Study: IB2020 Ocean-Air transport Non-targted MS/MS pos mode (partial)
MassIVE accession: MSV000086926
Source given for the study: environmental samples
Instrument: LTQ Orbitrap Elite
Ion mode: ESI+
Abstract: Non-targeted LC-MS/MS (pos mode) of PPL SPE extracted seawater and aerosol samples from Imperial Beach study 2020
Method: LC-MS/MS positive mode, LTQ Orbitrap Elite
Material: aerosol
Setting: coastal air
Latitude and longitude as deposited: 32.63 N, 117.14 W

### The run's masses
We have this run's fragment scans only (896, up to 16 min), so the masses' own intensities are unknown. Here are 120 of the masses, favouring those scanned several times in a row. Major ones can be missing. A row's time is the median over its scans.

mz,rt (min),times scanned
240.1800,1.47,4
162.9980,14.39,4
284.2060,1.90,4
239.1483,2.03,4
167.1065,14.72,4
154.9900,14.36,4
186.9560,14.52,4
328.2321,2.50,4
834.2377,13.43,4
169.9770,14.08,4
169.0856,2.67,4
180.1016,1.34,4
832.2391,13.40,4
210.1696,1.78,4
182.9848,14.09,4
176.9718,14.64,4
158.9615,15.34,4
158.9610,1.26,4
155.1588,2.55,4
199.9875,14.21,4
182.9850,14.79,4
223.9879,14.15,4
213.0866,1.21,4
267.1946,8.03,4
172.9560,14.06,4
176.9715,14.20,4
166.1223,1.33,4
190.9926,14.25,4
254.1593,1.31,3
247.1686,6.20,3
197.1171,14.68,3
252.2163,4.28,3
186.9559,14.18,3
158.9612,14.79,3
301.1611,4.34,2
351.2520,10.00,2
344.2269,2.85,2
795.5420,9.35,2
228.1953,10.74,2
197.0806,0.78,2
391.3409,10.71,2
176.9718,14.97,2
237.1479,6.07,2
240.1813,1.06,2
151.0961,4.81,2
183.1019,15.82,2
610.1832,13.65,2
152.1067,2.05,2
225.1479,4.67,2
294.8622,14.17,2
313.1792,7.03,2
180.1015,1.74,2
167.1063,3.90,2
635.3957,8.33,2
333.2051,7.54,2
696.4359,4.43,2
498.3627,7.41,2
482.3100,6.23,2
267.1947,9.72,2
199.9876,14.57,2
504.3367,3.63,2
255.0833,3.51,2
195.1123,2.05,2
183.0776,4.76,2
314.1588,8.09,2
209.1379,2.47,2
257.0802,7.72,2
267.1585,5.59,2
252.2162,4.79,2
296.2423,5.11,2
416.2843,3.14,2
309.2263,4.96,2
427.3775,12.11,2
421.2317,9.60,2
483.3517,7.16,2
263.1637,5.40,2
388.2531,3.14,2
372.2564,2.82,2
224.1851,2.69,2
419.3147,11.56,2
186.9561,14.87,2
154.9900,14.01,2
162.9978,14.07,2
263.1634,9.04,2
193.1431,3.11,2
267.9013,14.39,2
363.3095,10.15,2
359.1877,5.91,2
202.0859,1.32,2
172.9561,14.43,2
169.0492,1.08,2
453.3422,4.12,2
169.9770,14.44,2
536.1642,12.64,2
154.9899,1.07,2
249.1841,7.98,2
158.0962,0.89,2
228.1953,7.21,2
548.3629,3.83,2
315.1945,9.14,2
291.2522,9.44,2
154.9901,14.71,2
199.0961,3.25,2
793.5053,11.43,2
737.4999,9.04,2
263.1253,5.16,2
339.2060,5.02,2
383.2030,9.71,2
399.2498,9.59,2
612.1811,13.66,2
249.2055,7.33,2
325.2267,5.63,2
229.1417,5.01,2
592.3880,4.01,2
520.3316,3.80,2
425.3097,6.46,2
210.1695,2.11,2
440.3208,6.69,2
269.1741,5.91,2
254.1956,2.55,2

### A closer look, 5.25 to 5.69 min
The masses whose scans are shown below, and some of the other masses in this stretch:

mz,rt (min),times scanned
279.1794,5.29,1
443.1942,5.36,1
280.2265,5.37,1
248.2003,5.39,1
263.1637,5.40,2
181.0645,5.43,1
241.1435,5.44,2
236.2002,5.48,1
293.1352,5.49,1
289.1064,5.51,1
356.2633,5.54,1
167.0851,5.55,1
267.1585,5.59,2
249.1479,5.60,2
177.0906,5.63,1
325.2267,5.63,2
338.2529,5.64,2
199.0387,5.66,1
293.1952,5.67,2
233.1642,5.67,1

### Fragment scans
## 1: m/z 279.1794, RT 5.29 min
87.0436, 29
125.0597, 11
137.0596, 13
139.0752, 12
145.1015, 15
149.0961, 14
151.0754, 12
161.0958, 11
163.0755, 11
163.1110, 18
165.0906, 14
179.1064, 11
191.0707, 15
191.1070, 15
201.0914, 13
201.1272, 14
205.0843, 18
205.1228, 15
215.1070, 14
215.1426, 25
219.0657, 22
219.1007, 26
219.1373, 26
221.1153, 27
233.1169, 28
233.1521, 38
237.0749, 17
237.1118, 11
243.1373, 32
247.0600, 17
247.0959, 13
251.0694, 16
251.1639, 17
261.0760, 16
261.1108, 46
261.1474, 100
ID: Ion formula C13H27O6+; adduct and structure open. A better scan would help confirm this.

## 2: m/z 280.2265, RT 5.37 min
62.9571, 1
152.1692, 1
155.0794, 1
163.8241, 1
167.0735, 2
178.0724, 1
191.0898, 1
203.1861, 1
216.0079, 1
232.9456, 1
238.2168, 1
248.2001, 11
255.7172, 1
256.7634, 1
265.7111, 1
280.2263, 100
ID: Ion formula probably C17H30NO2+. Estimated probability 0.81.
Peaks: m/z 238.2168 C15H28NO+ loss of C2H2O; m/z 248.2001 C16H26NO+ loss of CH4O; m/z 280.2263 C17H30NO2+ (precursor)

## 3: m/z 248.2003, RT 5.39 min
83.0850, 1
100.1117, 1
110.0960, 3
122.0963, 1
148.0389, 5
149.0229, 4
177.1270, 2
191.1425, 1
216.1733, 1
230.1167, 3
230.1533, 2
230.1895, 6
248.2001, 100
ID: C16H26NO+; most likely C16H25NO as [M+H]+. No structure assigned. Estimated probability 0.86.
Candidates for C16H25NO [M+H]+, with the chance of each: 12-epi-lycopodine, CC1CC2CC(=O)C3CCCN4CCCC2C34C1: 0.34; something else: 0.66
Peaks: m/z 83.0850 C6H11+; m/z 100.1117 C6H14N+; m/z 110.0960 C7H12N+; m/z 122.0963 C8H12N+; m/z 177.1270 C12H17O+ loss of C4H9N; m/z 191.1425 C13H19O+ loss of C3H7N; m/z 216.1733 C15H22N+ loss of CH4O; m/z 230.1895 C16H24N+ loss of H2O; m/z 248.2001 C16H26NO+ (precursor)

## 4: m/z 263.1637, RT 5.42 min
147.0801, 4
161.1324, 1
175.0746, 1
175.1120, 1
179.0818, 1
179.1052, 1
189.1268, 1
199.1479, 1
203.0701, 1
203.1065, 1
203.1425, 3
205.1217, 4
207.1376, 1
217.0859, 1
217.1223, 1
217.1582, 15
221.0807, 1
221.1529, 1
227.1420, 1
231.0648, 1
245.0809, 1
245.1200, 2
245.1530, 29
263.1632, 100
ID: Ion formula C16H23O3+; adduct and structure open. Estimated probability 1.00.
Peaks: m/z 147.0801 C10H11O+; m/z 203.1425 C14H19O+ loss of C2H4O2; m/z 205.1217 C13H17O2+ loss of C3H6O; m/z 217.1223 C14H17O2+ loss of C2H6O; m/z 217.1582 C15H21O+ loss of CH2O2; m/z 245.1530 C16H21O2+ loss of H2O; m/z 263.1632 C16H23O3+ (precursor)

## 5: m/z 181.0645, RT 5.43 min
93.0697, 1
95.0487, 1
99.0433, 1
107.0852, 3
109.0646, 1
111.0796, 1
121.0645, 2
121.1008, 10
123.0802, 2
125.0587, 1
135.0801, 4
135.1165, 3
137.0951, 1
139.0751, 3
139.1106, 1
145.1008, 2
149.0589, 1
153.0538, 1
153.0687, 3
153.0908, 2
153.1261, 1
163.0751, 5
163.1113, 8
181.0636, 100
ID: Ion formula C13H9O+; adduct and structure open. Possibly formed in the source.

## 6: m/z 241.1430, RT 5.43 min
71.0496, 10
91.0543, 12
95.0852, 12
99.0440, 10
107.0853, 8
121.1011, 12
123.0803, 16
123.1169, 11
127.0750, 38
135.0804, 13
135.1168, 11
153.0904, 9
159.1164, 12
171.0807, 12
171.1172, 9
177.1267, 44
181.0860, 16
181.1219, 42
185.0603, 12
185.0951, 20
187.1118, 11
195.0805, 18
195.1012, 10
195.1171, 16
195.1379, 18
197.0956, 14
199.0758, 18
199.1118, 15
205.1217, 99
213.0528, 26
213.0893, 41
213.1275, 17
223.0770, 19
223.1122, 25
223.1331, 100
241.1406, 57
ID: C13H21O4+; most likely C13H20O4 as [M+H]+. No structure assigned. Estimated probability 0.78.
Peaks: m/z 71.0496 C4H7O+; m/z 91.0543 C7H7+; m/z 95.0852 C7H11+; m/z 99.0440 C5H7O2+; m/z 107.0853 C8H11+; m/z 121.1011 C9H13+; m/z 123.0803 C8H11O+; m/z 123.1169 C9H15+; m/z 127.0750 C7H11O2+; m/z 135.0804 C9H11O+; m/z 135.1168 C10H15+; m/z 153.0904 C9H13O2+ loss of C4H8O2; m/z 159.1164 C12H15+; m/z 171.0807 C12H11O+; m/z 177.1267 C12H17O+ loss of CH2O2 + H2O; m/z 181.0860 C10H13O3+ loss of C3H8O; m/z 181.1219 C11H17O2+ loss of C2H4O2; m/z 187.1118 C13H15O+ loss of 3 H2O; m/z 195.1012 C11H15O3+ loss of C2H6O; m/z 195.1379 C12H19O2+ loss of CH2O2; m/z 205.1217 C13H17O2+ loss of 2 H2O; m/z 223.1331 C13H19O3+ loss of H2O; m/z 241.1406 C13H21O4+ (precursor)

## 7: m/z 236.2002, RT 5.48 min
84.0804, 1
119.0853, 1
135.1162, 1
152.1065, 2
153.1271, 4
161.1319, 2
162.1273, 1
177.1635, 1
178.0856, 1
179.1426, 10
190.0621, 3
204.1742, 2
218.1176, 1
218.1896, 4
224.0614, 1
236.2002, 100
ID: Ion formula C15H26NO+; adduct and structure open. Estimated probability 0.95.
Peaks: m/z 84.0804 C5H10N+; m/z 119.0853 C9H11+; m/z 135.1162 C10H15+; m/z 152.1065 C9H14NO+ loss of C6H12; m/z 153.1271 C10H17O+ loss of C5H9N; m/z 161.1319 C12H17+ loss of C3H9NO; m/z 162.1273 C11H16N+ loss of C4H10O; m/z 177.1635 C13H21+ loss of C2H5NO; m/z 179.1426 C12H19O+ loss of C3H7N; m/z 204.1742 C14H22N+ loss of CH4O; m/z 218.1896 C15H24N+ loss of H2O; m/z 236.2002 C15H26NO+ (precursor)

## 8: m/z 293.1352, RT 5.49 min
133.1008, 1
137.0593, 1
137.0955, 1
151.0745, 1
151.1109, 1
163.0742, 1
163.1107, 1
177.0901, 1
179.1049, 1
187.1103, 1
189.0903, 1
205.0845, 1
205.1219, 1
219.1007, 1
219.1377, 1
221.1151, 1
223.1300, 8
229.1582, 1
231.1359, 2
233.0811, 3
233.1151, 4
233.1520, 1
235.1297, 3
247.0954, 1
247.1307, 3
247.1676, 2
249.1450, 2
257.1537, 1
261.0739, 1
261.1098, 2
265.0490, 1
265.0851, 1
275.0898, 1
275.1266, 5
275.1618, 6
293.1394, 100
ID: Losses from the precursor: CH4O to 261.1098, CO2 to 249.1450, CH2O2 to 247.1307, C2H4O2 to 233.1151. Small ions: 163.1107 C11H15O+, 151.1109 C10H15O+, 137.0955 C9H13O+, 137.0593 C8H9O2+, 133.1008 C10H13+.

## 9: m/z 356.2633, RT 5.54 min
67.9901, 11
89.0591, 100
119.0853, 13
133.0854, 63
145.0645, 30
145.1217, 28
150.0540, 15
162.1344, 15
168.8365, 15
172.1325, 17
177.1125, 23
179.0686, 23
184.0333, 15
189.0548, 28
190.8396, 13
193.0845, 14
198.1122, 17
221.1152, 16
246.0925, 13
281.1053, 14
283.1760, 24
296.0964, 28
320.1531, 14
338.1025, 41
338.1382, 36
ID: Ion formula C16H38NO7+; adduct and structure open. A better scan would help confirm this.

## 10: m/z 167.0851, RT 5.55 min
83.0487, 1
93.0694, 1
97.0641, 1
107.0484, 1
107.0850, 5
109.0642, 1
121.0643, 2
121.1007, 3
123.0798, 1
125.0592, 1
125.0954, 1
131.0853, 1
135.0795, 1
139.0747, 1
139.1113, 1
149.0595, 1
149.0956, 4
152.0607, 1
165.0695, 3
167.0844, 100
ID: Ion formula probably C13H11+. Possibly formed in the source.

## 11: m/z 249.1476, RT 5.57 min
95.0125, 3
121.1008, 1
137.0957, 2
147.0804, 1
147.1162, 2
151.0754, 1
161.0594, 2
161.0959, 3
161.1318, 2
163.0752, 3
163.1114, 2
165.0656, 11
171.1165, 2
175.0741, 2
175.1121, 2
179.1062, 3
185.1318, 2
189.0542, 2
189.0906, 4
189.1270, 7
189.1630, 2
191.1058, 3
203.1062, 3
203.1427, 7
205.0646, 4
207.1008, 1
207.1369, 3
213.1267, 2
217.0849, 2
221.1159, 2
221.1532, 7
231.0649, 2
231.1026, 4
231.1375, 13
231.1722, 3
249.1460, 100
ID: Losses from the precursor: H2O to 231.1375, CO to 221.1532, CH2O2 to 203.1427, C2H4O2 to 189.1270. Small ions: 171.1165 C13H15+, 163.1114 C11H15O+, 161.1318 C12H17+, 151.0754 C9H11O2+, 147.1162 C11H15+, 137.0957 C9H13O+, 121.1008 C9H13+, 95.0125 C5H3O2+.

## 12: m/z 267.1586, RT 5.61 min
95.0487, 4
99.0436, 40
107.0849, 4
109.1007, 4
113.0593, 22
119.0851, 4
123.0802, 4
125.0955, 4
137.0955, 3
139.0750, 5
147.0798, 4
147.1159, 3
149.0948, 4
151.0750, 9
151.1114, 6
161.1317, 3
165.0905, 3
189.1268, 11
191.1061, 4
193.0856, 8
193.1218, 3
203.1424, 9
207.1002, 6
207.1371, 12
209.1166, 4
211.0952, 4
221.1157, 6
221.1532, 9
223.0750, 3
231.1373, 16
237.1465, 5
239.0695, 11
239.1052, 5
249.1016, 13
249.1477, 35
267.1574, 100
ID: Ion formula C15H23O4+; adduct and structure open. Estimated probability 1.00.
Peaks: m/z 95.0487 C6H7O+; m/z 99.0436 C5H7O2+; m/z 107.0849 C8H11+; m/z 109.1007 C8H13+; m/z 113.0593 C6H9O2+; m/z 119.0851 C9H11+; m/z 123.0802 C8H11O+; m/z 125.0955 C8H13O+; m/z 137.0955 C9H13O+; m/z 139.0750 C8H11O2+; m/z 147.0798 C10H11O+; m/z 147.1159 C11H15+; m/z 149.0948 C10H13O+; m/z 151.0750 C9H11O2+; m/z 151.1114 C10H15O+; m/z 161.1317 C12H17+; m/z 165.0905 C10H13O2+; m/z 189.1268 C13H17O+ loss of C2H6O3; m/z 191.1061 C12H15O2+ loss of C3H8O2; m/z 193.0856 C11H13O3+ loss of C4H10O; m/z 193.1218 C12H17O2+ loss of C3H6O2; m/z 203.1424 C14H19O+ loss of CH2O2 + H2O; m/z 207.1002 C12H15O3+ loss of C3H8O; m/z 207.1371 C13H19O2+ loss of C2H4O2; m/z 209.1166 C12H17O3+ loss of C3H6O; m/z 211.0952 C11H15O4+ loss of C4H8; m/z 221.1157 C13H17O3+ loss of C2H6O; m/z 221.1532 C14H21O2+ loss of CH2O2; m/z 231.1373 C15H19O2+ loss of 2 H2O; m/z 249.1477 C15H21O3+ loss of H2O; m/z 267.1574 C15H23O4+ (precursor)

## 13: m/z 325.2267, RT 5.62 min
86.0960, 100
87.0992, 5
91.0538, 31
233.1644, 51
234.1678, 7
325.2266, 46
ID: Ion formula C21H29N2O+; adduct and structure open. Estimated probability 1.00.
Peaks: m/z 86.0960 C5H12N+; m/z 91.0538 C7H7+; m/z 233.1644 C14H21N2O+ loss of C7H8; m/z 325.2266 C21H29N2O+ (precursor)

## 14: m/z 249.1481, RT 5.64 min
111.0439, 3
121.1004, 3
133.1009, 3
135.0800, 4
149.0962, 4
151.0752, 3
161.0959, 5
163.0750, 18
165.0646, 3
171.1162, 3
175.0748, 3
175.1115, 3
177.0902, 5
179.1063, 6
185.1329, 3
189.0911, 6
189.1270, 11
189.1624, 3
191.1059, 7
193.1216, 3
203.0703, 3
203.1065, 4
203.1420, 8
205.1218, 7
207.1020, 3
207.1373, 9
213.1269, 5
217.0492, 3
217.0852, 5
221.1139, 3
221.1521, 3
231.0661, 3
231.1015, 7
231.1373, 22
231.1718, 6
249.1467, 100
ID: Ion formula C15H21O3+; adduct and structure open. Estimated probability 1.00.
Peaks: m/z 111.0439 C6H7O2+; m/z 121.1004 C9H13+; m/z 133.1009 C10H13+; m/z 135.0800 C9H11O+; m/z 149.0962 C10H13O+; m/z 151.0752 C9H11O2+ loss of C6H10O; m/z 161.0959 C11H13O+ loss of C4H8O2; m/z 163.0750 C10H11O2+ loss of C5H10O; m/z 171.1162 C13H15+ loss of C2H6O3; m/z 175.0748 C11H11O2+ loss of C4H10O; m/z 175.1115 C12H15O+ loss of C3H6O2; m/z 177.0902 C11H13O2+ loss of C4H8O; m/z 179.1063 C11H15O2+ loss of C4H6O; m/z 189.0911 C12H13O2+ loss of C3H8O; m/z 189.1270 C13H17O+ loss of C2H4O2; m/z 191.1059 C12H15O2+ loss of C3H6O; m/z 193.1216 C12H17O2+ loss of C3H4O; m/z 203.1065 C13H15O2+ loss of C2H6O; m/z 203.1420 C14H19O+ loss of CH2O2; m/z 205.1218 C13H17O2+ loss of C2H4O; m/z 207.1373 C13H19O2+ loss of C2H2O; m/z 213.1269 C15H17O+ loss of 2 H2O; m/z 221.1521 C14H21O2+ loss of CO; m/z 231.1373 C15H19O2+ loss of H2O; m/z 249.1467 C15H21O3+ (precursor)

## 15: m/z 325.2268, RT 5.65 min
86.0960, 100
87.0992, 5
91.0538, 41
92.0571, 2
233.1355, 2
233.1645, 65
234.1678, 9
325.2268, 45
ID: Ion formula C21H29N2O+; adduct and structure open. Estimated probability 1.00. Likely class: Carboxylic acids and derivatives.
Peaks: m/z 86.0960 C5H12N+; m/z 91.0538 C7H7+; m/z 233.1645 C14H21N2O+ loss of C7H8; m/z 325.2268 C21H29N2O+ (precursor)

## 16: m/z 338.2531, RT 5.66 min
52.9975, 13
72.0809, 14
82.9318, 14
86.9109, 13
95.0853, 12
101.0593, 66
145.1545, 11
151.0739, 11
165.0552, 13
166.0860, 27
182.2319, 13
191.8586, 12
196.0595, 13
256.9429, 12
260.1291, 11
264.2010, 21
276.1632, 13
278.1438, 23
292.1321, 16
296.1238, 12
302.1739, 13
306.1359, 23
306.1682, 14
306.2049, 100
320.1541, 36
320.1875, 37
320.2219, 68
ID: Ion formula probably C16H36NO6+. Another ion of the same compound would help confirm this.

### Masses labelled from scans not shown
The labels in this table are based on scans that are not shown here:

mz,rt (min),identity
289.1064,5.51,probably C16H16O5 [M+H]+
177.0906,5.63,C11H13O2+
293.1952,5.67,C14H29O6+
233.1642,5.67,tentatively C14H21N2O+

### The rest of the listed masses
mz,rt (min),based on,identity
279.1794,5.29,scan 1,probably C13H27O6+
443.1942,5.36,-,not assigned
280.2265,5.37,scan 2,tentatively C17H30NO2+
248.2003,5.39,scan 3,probably C16H25NO [M+H]+
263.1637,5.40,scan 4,C16H23O3+
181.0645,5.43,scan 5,probably C13H9O+
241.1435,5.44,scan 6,probably C13H20O4 [M+H]+
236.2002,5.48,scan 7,C15H26NO+
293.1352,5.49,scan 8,not assigned
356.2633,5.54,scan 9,probably C16H38NO7+
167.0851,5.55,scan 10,tentatively C13H11+
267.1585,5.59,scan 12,C15H23O4+
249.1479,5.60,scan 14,C15H21O3+
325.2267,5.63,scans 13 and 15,C21H29N2O+
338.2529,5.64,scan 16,tentatively C16H36NO6+
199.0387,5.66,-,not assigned